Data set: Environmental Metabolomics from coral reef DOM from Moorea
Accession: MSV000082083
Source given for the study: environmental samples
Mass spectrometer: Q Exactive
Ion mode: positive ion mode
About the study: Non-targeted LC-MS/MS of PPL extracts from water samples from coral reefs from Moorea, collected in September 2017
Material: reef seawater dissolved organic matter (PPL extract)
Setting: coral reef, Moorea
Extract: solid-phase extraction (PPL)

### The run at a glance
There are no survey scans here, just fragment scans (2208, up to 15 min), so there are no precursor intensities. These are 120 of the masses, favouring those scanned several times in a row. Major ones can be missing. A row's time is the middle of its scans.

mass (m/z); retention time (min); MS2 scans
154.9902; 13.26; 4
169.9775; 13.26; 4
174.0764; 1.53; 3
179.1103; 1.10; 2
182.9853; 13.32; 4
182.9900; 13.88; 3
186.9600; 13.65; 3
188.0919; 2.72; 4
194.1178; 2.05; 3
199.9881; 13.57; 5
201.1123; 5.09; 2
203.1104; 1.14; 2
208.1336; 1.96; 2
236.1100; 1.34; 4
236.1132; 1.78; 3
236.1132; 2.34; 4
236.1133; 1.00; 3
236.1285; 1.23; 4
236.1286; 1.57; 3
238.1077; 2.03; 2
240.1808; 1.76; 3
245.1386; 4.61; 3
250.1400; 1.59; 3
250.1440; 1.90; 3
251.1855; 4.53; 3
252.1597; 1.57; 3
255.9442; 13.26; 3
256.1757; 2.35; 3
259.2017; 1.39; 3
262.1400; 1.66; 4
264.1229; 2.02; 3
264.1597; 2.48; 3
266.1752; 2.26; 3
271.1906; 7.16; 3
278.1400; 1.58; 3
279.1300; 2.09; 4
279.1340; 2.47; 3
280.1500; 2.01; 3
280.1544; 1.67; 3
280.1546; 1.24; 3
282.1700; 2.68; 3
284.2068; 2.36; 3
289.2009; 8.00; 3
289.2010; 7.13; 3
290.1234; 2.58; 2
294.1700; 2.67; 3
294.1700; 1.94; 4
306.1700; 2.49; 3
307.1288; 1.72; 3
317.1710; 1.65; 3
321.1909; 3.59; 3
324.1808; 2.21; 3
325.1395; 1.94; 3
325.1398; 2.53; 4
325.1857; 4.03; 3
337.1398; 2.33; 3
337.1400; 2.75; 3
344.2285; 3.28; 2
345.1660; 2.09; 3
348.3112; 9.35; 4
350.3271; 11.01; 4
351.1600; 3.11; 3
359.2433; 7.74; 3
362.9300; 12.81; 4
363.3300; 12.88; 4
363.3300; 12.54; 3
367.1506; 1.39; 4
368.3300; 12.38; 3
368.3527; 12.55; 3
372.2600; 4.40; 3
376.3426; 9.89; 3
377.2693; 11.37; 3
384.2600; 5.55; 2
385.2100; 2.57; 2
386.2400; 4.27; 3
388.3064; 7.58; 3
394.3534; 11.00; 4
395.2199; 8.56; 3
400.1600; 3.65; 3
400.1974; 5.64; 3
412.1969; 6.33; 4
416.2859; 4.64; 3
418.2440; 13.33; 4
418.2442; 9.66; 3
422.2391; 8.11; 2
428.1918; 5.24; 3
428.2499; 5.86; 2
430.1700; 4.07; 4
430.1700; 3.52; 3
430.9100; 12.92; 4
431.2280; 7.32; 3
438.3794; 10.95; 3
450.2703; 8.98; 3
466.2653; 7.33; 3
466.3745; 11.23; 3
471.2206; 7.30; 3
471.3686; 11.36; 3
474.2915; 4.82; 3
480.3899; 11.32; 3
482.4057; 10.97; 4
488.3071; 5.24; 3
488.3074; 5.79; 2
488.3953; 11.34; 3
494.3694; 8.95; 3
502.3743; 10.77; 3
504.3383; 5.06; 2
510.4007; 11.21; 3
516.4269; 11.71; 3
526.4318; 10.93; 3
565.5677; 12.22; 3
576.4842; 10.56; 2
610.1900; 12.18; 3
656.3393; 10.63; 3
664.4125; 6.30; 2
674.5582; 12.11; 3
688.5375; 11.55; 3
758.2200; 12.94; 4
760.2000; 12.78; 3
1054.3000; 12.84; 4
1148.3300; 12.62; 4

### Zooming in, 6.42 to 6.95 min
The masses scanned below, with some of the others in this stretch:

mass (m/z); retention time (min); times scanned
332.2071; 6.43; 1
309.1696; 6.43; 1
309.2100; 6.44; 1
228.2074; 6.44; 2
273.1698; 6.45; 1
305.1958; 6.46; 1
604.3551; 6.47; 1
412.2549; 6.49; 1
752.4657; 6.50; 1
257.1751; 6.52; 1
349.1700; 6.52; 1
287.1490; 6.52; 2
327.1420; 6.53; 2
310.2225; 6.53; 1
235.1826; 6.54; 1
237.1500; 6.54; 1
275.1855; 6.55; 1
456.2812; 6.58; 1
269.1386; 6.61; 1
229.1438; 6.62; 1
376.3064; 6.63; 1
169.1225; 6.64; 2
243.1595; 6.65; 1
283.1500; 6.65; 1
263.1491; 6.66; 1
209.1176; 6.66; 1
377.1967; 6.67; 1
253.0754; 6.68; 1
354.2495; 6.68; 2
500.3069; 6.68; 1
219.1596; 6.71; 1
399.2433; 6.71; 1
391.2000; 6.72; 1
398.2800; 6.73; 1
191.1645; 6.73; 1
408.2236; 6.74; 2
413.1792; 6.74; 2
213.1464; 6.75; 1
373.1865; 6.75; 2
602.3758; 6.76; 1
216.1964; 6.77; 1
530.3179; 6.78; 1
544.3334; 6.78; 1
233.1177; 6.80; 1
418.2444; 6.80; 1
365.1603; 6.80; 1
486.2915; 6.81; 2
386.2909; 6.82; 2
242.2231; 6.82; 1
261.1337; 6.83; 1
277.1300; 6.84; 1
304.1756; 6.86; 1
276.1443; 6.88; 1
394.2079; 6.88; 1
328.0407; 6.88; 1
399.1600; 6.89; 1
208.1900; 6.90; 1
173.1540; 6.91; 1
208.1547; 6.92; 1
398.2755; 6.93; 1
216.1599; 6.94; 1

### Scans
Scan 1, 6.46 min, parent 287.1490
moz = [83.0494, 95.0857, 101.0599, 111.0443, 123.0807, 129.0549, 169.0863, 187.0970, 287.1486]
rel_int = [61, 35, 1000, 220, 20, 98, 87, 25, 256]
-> Likely formula C14H22O6 ([M+H]+, ion C14H23O6+).
Peak assignments:
  m/z 287.1486 C14H23O6+ (precursor)
  m/z 169.0863 C9H13O3+ (C5H10O3 lost)
  m/z 129.0549 C6H9O3+ (C8H14O3 lost)
  m/z 111.0443 C6H7O2+ (C8H16O4 lost)
  m/z 101.0599 C5H9O2+ (C9H14O4 lost)
  m/z 83.0494 C5H7O+

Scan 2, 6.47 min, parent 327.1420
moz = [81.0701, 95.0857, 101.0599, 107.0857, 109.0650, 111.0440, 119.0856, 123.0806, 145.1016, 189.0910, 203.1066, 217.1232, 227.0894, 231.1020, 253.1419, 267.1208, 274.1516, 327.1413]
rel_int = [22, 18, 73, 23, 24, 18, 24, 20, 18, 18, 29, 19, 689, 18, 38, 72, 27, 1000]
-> Ion formula probably C14H24NaO7+. This ion alone may not settle the call.
Peak assignments:
  m/z 327.1413 C14H24NaO7+ (precursor)
  m/z 267.1208 C12H20NaO5+ (C2H4O2 lost)
  m/z 253.1419 C12H22NaO4+ (C2H2O3 lost)
  m/z 227.0894 C9H16NaO5+ (C5H8O2 lost)
  m/z 203.1066 C13H15O2+
  m/z 101.0599 C5H9O2+

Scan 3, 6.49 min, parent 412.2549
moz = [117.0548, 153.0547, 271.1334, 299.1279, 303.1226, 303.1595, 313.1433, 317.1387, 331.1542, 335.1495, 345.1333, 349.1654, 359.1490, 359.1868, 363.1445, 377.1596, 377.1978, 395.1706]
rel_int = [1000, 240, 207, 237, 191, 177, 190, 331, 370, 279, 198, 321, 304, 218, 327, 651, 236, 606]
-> The ion is C18H38NO9+. A better scan would help confirm this. Much of the strong signal is not assigned to this ion.

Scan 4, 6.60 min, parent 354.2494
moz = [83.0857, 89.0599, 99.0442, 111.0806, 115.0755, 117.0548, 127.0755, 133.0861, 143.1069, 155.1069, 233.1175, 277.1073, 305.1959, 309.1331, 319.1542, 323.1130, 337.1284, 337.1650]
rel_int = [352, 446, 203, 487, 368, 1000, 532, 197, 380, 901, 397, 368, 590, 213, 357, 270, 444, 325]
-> Likely formula C16H32O7 ([M+NH4]+, ion C16H36NO7+). A better scan would help confirm this.
Peak assignments:
  m/z 305.1959 C15H29O6+
  m/z 155.1069 C9H15O2+
  m/z 143.1069 C8H15O2+
  m/z 133.0861 C6H13O3+
  m/z 127.0755 C7H11O2+
  m/z 117.0548 C5H9O3+
  m/z 115.0755 C6H11O2+
  m/z 111.0806 C7H11O+
  m/z 99.0442 C5H7O2+
  m/z 89.0599 C4H9O2+
  m/z 83.0857 C6H11+

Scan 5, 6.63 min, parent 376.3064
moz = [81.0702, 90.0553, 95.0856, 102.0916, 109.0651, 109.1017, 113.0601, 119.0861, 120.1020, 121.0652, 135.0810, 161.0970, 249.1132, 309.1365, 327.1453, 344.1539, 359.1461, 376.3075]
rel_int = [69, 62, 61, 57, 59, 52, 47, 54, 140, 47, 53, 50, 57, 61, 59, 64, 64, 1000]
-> Ion formula probably C20H42NO5+. A better scan would help confirm this.
Peak assignments:
  m/z 376.3075 C20H42NO5+ (precursor)
  m/z 161.0970 C11H13O+
  m/z 135.0810 C9H11O+
  m/z 121.0652 C8H9O+
  m/z 120.1020 C5H14NO2+
  m/z 119.0861 C9H11+
  m/z 113.0601 C6H9O2+
  m/z 109.1017 C8H13+
  m/z 109.0651 C7H9O+
  m/z 102.0916 C5H12NO+
  m/z 95.0856 C7H11+
  m/z 90.0553 C3H8NO2+
  m/z 81.0702 C6H9+

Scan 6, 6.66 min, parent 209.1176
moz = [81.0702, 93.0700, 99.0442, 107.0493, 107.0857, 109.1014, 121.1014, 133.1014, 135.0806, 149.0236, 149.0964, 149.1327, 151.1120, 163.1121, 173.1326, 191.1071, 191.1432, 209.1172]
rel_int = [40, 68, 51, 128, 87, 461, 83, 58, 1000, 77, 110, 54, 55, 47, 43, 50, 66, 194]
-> The ion is C12H17O3+. A better scan would help confirm this.
Peak assignments:
  m/z 209.1172 C12H17O3+ (precursor)
  m/z 191.1071 C12H15O2+ (H2O lost)
  m/z 163.1121 C11H15O+ (CH2O2 lost)
  m/z 151.1120 C10H15O+ (C2H2O2 lost)
  m/z 149.0964 C10H13O+ (C2H4O2 lost)
  m/z 135.0806 C9H11O+ (C3H6O2 lost)
  m/z 133.1014 C10H13+ (C2H4O3 lost)
  m/z 121.1014 C9H13+ (C3H4O3 lost)
  m/z 109.1014 C8H13+ (C4H4O3 lost)
  m/z 107.0857 C8H11+ (C4H6O3 lost)
  m/z 107.0493 C7H7O+ (C5H10O2 lost)
  m/z 99.0442 C5H7O2+ (C7H10O lost)
  m/z 93.0700 C7H9+ (C5H8O3 lost)
  m/z 81.0702 C6H9+ (C6H8O3 lost)

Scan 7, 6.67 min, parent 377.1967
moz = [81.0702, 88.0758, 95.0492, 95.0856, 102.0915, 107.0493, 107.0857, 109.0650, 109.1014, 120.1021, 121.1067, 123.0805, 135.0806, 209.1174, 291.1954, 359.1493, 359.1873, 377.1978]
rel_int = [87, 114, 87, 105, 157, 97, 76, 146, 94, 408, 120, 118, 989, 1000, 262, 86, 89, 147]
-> Likely formula C21H28O6 ([M+H]+, ion C21H29O6+).
Peak assignments:
  m/z 377.1978 C21H29O6+ (precursor)
  m/z 291.1954 C18H27O3+ (C3H2O3 lost)
  m/z 209.1174 C12H17O3+ (C9H12O3 lost)
  m/z 135.0806 C9H11O+
  m/z 123.0805 C8H11O+
  m/z 109.1014 C8H13+
  m/z 109.0650 C7H9O+
  m/z 107.0857 C8H11+
  m/z 107.0493 C7H7O+
  m/z 95.0856 C7H11+
  m/z 95.0492 C6H7O+
  m/z 81.0702 C6H9+

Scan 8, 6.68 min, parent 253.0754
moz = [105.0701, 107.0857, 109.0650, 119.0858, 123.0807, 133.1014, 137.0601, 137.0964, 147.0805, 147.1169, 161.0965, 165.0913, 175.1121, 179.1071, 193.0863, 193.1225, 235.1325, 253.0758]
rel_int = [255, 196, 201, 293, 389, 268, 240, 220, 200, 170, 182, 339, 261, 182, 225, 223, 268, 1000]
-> Ion formula probably C14H15NaOP+. This ion alone may not settle the call.

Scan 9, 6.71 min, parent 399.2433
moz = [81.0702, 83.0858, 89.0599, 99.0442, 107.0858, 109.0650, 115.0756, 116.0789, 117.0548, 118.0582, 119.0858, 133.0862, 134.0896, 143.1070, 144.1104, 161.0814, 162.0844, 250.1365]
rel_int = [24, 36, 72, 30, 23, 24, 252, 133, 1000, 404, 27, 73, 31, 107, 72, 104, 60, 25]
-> Low-mass fragments fit 161.0814 C7H13O4+, 143.1070 C8H15O2+, 133.0862 C6H13O3+, 117.0548 C5H9O3+, 115.0756 C6H11O2+, 89.0599 C4H9O2+.

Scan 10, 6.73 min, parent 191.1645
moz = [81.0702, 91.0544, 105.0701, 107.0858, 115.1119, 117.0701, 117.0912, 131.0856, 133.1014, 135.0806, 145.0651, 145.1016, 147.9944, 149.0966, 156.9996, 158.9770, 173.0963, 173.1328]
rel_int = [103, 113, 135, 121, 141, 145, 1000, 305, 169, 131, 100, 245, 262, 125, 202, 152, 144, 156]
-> Likely formula C10H22O3 ([M+H]+, ion C10H23O3+).

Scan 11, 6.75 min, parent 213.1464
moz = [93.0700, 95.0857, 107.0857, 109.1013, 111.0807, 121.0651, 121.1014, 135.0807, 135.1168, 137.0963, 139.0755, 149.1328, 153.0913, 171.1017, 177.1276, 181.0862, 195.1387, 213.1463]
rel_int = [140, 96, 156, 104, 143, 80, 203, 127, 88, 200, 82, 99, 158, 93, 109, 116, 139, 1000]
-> Comes out with scan 10, and together they fit one molecule, C10H22O3, as [M+H]+ there and [M+Na]+ here. That would make the ion C10H22NaO3+.

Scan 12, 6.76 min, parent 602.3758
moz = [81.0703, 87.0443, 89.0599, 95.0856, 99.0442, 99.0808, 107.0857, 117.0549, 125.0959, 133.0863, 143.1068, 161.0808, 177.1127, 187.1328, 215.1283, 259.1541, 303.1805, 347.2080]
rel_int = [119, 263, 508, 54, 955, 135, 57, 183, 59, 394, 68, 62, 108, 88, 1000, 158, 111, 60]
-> Likely formula C27H52O13 ([M+NH4]+, ion C27H56NO13+).
Peak assignments:
  m/z 303.1805 C15H27O6+
  m/z 259.1541 C13H23O5+
  m/z 215.1283 C11H19O4+
  m/z 187.1328 C10H19O3+
  m/z 177.1127 C8H17O4+
  m/z 161.0808 C7H13O4+
  m/z 143.1068 C8H15O2+
  m/z 133.0863 C6H13O3+
  m/z 125.0959 C8H13O+
  m/z 117.0549 C5H9O3+
  m/z 107.0857 C8H11+
  m/z 99.0808 C6H11O+
  m/z 99.0442 C5H7O2+
  m/z 95.0856 C7H11+
  m/z 89.0599 C4H9O2+
  m/z 87.0443 C4H7O2+
  m/z 81.0703 C6H9+

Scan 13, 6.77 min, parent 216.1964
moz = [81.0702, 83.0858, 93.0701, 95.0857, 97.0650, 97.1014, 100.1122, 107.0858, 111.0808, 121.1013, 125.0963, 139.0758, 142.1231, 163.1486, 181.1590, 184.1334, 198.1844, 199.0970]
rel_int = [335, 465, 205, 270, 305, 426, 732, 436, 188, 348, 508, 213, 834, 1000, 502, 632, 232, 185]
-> The ion is C12H26NO2+.
Peak assignments:
  m/z 181.1590 C12H21O+ (H2O + NH3 lost)
  m/z 163.1486 C12H19+ (2 H2O + NH3 lost)
  m/z 142.1231 C8H16NO+ (C4H10O lost)
  m/z 121.1013 C9H13+
  m/z 111.0808 C7H11O+
  m/z 107.0858 C8H11+
  m/z 100.1122 C6H14N+ (C6H12O2 lost)
  m/z 97.1014 C7H13+ (C5H13NO2 lost)
  m/z 97.0650 C6H9O+
  m/z 95.0857 C7H11+
  m/z 93.0701 C7H9+
  m/z 83.0858 C6H11+ (C6H15NO2 lost)
  m/z 81.0702 C6H9+

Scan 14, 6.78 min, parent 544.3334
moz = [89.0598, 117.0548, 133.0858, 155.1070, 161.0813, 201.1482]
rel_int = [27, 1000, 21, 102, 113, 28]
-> Likely formula C24H46O12 ([M+NH4]+, ion C24H50NO12+). Class: Carboxylic acids and derivatives.
Ranked candidates for C24H46O12 [M+NH4]+:
  C=CCOCCOCCOCCOCCOCCOCCOCCOCCOCCOCC(=O)OC, p=0.39
  COC(=O)COCCOCCOCCOCCOCCOCCOCCOCCOC1CCCCO1, p=0.03
  none of these, p=0.58
Peak assignments:
  m/z 161.0813 C7H13O4+
  m/z 155.1070 C9H15O2+
  m/z 117.0548 C5H9O3+

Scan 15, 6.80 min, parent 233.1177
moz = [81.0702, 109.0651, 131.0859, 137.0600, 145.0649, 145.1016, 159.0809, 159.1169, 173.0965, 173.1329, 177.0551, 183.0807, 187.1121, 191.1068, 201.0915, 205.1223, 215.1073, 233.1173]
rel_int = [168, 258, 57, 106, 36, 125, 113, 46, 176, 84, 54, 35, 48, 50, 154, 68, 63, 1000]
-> The ion is C14H17O3+.
Peak assignments:
  m/z 233.1173 C14H17O3+ (precursor)
  m/z 215.1073 C14H15O2+ (H2O lost)
  m/z 205.1223 C13H17O2+ (CO lost)
  m/z 201.0915 C13H13O2+ (CH4O lost)
  m/z 191.1068 C12H15O2+ (C2H2O lost)
  m/z 187.1121 C13H15O+ (CH2O2 lost)
  m/z 183.0807 C13H11O+
  m/z 177.0551 C10H9O3+ (C4H8 lost)
  m/z 173.0965 C12H13O+ (C2H4O2 lost)
  m/z 159.1169 C12H15+ (C2H2O3 lost)
  m/z 159.0809 C11H11O+ (C3H6O2 lost)
  m/z 145.1016 C11H13+ (C3H4O3 lost)
  m/z 145.0649 C10H9O+ (C4H8O2 lost)
  m/z 137.0600 C8H9O2+ (C6H8O lost)
  m/z 131.0859 C10H11+ (C4H6O3 lost)
  m/z 109.0651 C7H9O+ (C7H8O2 lost)
  m/z 81.0702 C6H9+ (C8H8O3 lost)

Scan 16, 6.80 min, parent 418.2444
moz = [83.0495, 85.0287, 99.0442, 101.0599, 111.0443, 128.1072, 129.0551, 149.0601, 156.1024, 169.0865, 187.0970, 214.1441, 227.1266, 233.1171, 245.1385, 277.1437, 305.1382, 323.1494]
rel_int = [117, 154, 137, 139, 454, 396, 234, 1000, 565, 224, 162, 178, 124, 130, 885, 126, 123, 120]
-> Likely formula C20H35NO8 ([M+H]+, ion C20H36NO8+).
Peak assignments:
  m/z 323.1494 C17H23O6+
  m/z 305.1382 C17H21O5+
  m/z 245.1385 C12H21O5+ (C8H15NO3 lost)
  m/z 214.1441 C11H20NO3+
  m/z 187.0970 C9H15O4+
  m/z 169.0865 C9H13O3+
  m/z 156.1024 C8H14NO2+
  m/z 149.0601 C9H9O2+
  m/z 129.0551 C6H9O3+
  m/z 128.1072 C7H14NO+
  m/z 111.0443 C6H7O2+
  m/z 101.0599 C5H9O2+
  m/z 99.0442 C5H7O2+
  m/z 85.0287 C4H5O2+
  m/z 83.0495 C5H7O+

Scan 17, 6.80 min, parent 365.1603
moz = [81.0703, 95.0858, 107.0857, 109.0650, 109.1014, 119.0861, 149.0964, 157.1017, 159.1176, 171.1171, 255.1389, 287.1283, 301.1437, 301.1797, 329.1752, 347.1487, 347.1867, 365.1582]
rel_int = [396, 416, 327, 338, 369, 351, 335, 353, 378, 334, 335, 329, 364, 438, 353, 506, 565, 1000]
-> Ion formula probably C19H25O7+.
Peak assignments:
  m/z 365.1582 C19H25O7+ (precursor)
  m/z 347.1487 C19H23O6+ (H2O lost)
  m/z 301.1437 C18H21O4+ (CH2O2 + H2O lost)
  m/z 287.1283 C17H19O4+ (C2H6O3 lost)
  m/z 255.1389 C17H19O2+ (C2H6O5 lost)
  m/z 171.1171 C13H15+ (C6H10O7 lost)
  m/z 159.1176 C12H15+
  m/z 157.1017 C12H13+
  m/z 149.0964 C10H13O+
  m/z 119.0861 C9H11+
  m/z 109.1014 C8H13+
  m/z 109.0650 C7H9O+
  m/z 107.0857 C8H11+
  m/z 95.0858 C7H11+
  m/z 81.0703 C6H9+

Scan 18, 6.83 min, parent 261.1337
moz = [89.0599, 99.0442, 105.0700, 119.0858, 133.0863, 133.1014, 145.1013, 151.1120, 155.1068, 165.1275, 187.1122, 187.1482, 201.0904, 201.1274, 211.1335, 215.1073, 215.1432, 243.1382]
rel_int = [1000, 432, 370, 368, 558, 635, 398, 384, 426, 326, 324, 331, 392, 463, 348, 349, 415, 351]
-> Likely formula C12H20O6 ([M+H]+, ion C12H21O6+). A better scan would help confirm this.
Peak assignments:
  m/z 165.1275 C11H17O+ (CH4O5 lost)
  m/z 155.1068 C9H15O2+ (C3H6O4 lost)
  m/z 151.1120 C10H15O+ (C2H6O5 lost)
  m/z 145.1013 C11H13+
  m/z 133.1014 C10H13+
  m/z 133.0863 C6H13O3+ (C6H8O3 lost)
  m/z 119.0858 C9H11+
  m/z 105.0700 C8H9+
  m/z 99.0442 C5H7O2+ (C7H14O4 lost)
  m/z 89.0599 C4H9O2+ (C8H12O4 lost)

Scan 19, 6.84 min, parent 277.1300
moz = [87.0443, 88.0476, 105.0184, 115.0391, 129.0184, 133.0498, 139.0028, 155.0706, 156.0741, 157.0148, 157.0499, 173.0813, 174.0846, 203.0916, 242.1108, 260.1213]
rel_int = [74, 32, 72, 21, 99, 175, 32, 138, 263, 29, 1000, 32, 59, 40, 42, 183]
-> [M+H]+ of C12H20O7; a weak lead is Triethyl citrate, CCOC(=O)CC(O)(CC(=O)OCC)C(=O)OCC or something close to it.
Ranked candidates for C12H20O7 [M+H]+:
  Triethyl citrate, CCOC(=O)CC(O)(CC(=O)OCC)C(=O)OCC, p=0.20
  none of these, p=0.80
Peak assignments:
  m/z 203.0916 C9H15O5+ (C3H6O2 lost)
  m/z 157.0499 C7H9O4+ (C5H12O3 lost)
  m/z 155.0706 C8H11O3+ (C4H10O4 lost)
  m/z 133.0498 C5H9O4+ (C7H12O3 lost)
  m/z 129.0184 C5H5O4+ (C7H16O3 lost)
  m/z 105.0184 C3H5O4+ (C9H16O3 lost)
  m/z 87.0443 C4H7O2+ (C8H14O5 lost)

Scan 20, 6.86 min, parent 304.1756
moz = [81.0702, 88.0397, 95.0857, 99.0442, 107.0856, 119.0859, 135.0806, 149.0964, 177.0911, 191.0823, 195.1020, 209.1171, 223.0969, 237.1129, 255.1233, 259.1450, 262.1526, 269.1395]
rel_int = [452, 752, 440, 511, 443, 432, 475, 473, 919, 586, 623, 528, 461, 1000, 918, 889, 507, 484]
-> The ion is C14H26NO6+.
Peak assignments:
  m/z 269.1395 C14H21O5+ (H2O + NH3 lost)
  m/z 255.1233 C13H19O5+
  m/z 237.1129 C13H17O4+
  m/z 223.0969 C12H15O4+
  m/z 209.1171 C12H17O3+
  m/z 195.1020 C11H15O3+
  m/z 177.0911 C11H13O2+
  m/z 149.0964 C10H13O+
  m/z 135.0806 C9H11O+
  m/z 119.0859 C9H11+
  m/z 107.0856 C8H11+ (C6H15NO6 lost)
  m/z 99.0442 C5H7O2+
  m/z 95.0857 C7H11+
  m/z 81.0702 C6H9+

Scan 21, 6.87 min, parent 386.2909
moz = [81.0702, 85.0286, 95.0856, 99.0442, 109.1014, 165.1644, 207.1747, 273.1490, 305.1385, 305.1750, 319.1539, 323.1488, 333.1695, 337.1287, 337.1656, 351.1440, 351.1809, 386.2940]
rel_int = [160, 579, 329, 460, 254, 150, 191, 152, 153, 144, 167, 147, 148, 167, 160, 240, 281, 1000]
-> Low-mass fragments fit 165.1644 C12H21+, 109.1014 C8H13+, 99.0442 C5H7O2+, 95.0856 C7H11+, 85.0286 C4H5O2+, 81.0702 C6H9+. Candidate ion formulas, none certain: C21H40NO5+ 0.26.

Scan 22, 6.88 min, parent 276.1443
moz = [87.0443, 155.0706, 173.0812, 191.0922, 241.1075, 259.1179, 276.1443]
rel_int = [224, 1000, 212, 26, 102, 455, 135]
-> The ion is C12H22NO6+.
Peak assignments:
  m/z 276.1443 C12H22NO6+ (precursor)
  m/z 259.1179 C12H19O6+ (NH3 lost)
  m/z 241.1075 C12H17O5+ (H2O + NH3 lost)
  m/z 173.0812 C8H13O4+ (C4H9NO2 lost)
  m/z 155.0706 C8H11O3+ (C4H11NO3 lost)
  m/z 87.0443 C4H7O2+ (C8H15NO4 lost)

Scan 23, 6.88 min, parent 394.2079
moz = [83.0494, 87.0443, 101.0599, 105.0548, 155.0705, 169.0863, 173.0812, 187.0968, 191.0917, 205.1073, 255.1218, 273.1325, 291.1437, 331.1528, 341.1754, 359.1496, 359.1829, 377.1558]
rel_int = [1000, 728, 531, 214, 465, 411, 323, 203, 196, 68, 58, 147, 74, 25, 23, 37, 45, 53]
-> Likely formula C17H28O9 ([M+NH4]+, ion C17H32NO9+). Class: Carboxylic acids and derivatives.
Ranked candidates for C17H28O9 [M+NH4]+:
  CCC(O)CC(=O)OC(C)CC(=O)OC(C)CC(=O)OC(C)CC(=O)O (in silico), p=0.09
  COC(=O)CC(C)OC(=O)CC(C)OC(=O)CC(C)OC(=O)CC(C)O (in silico), p=0.03
  none of these, p=0.88
Peak assignments:
  m/z 291.1437 C13H23O7+ (C4H9NO2 lost)
  m/z 205.1073 C9H17O5+ (C8H15NO4 lost)
  m/z 191.0917 C8H15O5+
  m/z 187.0968 C9H15O4+
  m/z 173.0812 C8H13O4+
  m/z 169.0863 C9H13O3+
  m/z 155.0705 C8H11O3+
  m/z 105.0548 C4H9O3+
  m/z 101.0599 C5H9O2+
  m/z 87.0443 C4H7O2+
  m/z 83.0494 C5H7O+

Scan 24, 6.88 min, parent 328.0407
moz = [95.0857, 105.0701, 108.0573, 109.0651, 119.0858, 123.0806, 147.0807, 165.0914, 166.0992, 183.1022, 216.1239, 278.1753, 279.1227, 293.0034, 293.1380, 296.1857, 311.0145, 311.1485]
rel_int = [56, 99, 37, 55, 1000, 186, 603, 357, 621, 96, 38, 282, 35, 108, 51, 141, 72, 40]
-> Mass differences fit H2O + NH3 to 293.0034. Low-mass fragments fit 123.0806 C8H11O+, 119.0858 C9H11+, 109.0651 C7H9O+, 105.0701 C8H9+, 95.0857 C7H11+. Candidate ion formulas, none certain: C14H15ClNO4S+ 0.36.

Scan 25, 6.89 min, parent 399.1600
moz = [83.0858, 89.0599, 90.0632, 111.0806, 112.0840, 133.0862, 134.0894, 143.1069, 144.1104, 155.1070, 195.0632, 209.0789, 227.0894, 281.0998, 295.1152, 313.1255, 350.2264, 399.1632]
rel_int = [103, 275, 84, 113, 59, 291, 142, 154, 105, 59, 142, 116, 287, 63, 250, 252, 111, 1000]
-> Low-mass fragments fit 155.1070 C9H15O2+, 143.1069 C8H15O2+, 133.0862 C6H13O3+, 111.0806 C7H11O+, 89.0599 C4H9O2+, 83.0858 C6H11+.

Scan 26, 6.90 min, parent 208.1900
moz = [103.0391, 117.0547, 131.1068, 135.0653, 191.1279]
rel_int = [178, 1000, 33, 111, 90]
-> Unassigned.

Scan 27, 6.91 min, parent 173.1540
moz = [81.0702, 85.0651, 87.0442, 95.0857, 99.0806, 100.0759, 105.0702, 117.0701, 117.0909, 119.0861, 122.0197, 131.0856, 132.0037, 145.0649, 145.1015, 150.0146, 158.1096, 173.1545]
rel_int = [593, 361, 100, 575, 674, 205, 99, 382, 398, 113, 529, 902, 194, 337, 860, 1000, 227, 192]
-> Likely formula C10H20O2 ([M+H]+, ion C10H21O2+).

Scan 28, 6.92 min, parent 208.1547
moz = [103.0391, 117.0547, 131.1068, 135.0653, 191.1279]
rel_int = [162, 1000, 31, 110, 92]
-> Likely formula C9H18O4 ([M+NH4]+, ion C9H22NO4+). Much of the strong signal is not assigned to this ion.

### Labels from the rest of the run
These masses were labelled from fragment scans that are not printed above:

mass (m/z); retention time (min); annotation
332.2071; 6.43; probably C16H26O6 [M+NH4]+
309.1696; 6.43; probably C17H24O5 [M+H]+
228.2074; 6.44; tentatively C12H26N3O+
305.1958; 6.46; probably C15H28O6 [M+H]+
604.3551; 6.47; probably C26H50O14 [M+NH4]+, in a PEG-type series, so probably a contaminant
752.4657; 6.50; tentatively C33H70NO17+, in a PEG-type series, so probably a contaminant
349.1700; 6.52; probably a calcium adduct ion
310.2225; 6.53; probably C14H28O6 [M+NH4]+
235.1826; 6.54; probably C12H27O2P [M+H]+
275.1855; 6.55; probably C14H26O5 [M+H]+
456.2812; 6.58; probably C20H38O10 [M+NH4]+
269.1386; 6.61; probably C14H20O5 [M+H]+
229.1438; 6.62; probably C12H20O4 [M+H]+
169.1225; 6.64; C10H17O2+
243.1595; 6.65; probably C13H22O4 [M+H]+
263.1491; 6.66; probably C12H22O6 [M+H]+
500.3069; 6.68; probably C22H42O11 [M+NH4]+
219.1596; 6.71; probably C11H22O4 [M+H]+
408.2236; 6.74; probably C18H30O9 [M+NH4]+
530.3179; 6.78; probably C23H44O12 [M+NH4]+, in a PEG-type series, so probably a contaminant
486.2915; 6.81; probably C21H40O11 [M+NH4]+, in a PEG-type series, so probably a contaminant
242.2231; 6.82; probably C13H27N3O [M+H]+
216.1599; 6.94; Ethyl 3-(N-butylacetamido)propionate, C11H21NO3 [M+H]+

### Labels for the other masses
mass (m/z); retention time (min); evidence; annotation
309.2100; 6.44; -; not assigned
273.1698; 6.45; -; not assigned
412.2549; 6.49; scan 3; probably C18H38NO9+ (the spectrum may be mixed)
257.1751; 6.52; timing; probably [M+H-H2O]+ of the molecule that gives 275.1855 (C14H26O5)
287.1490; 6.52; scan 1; probably C14H22O6 [M+H]+
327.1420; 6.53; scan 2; tentatively C14H24NaO7+
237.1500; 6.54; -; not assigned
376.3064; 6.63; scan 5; tentatively C20H42NO5+
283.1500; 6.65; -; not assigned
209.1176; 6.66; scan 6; probably C12H17O3+
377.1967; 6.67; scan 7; probably C21H28O6 [M+H]+
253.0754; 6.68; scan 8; tentatively C14H15NaOP+
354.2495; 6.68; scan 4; probably C16H32O7 [M+NH4]+
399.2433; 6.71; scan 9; not assigned
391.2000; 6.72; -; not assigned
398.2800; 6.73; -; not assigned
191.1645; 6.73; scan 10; probably C10H22O3 [M+H]+
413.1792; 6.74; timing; probably [M+Na]+ of the molecule that gives 408.2236 (C18H30O9)
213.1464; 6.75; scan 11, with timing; probably [M+Na]+ of the molecule that gives 191.1645 (C10H22O3)
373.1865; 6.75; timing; probably [M+H-H2O]+ of the molecule that gives 408.2236 (C18H30O9)
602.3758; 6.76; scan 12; probably C27H52O13 [M+NH4]+
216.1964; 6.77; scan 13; C12H26NO2+
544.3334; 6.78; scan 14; probably C24H46O12 [M+NH4]+
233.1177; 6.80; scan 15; C14H17O3+
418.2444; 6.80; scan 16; probably C20H35NO8 [M+H]+
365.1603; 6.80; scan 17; tentatively C19H25O7+
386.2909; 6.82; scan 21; not assigned
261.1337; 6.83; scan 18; probably C12H20O6 [M+H]+
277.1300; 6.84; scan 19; tentatively Triethyl citrate or an isomer, C12H20O7 [M+H]+, usually a lab contaminant
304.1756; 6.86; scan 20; C14H26NO6+
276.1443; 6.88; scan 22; C12H22NO6+
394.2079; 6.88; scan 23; probably C17H28O9 [M+NH4]+
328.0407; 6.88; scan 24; not assigned
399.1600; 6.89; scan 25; not assigned
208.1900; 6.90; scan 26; not assigned
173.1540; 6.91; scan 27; probably C10H20O2 [M+H]+
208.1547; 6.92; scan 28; probably C9H18O4 [M+NH4]+ (the spectrum may be mixed)
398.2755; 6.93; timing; probably [2M+NH4]+ of the molecule that gives 208.1547 (C9H18O4)

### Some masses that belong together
- At 6.55 min, 2 masses probably come from one molecule, C14H26O5: 275.1855 [M+H]+ and 257.1751 [M+H-H2O]+.
- At 6.73 min, 2 masses probably come from one molecule, C10H22O3: 191.1645 [M+H]+ and 213.1464 [M+Na]+.
- At 6.74 min, 3 masses probably come from one molecule, C18H30O9: 408.2236 [M+NH4]+, 413.1792 [M+Na]+ and 373.1865 [M+H-H2O]+.
- At 6.92 min, 2 masses probably come from one molecule, C9H18O4: 208.1547 [M+NH4]+ and 398.2755 [2M+NH4]+.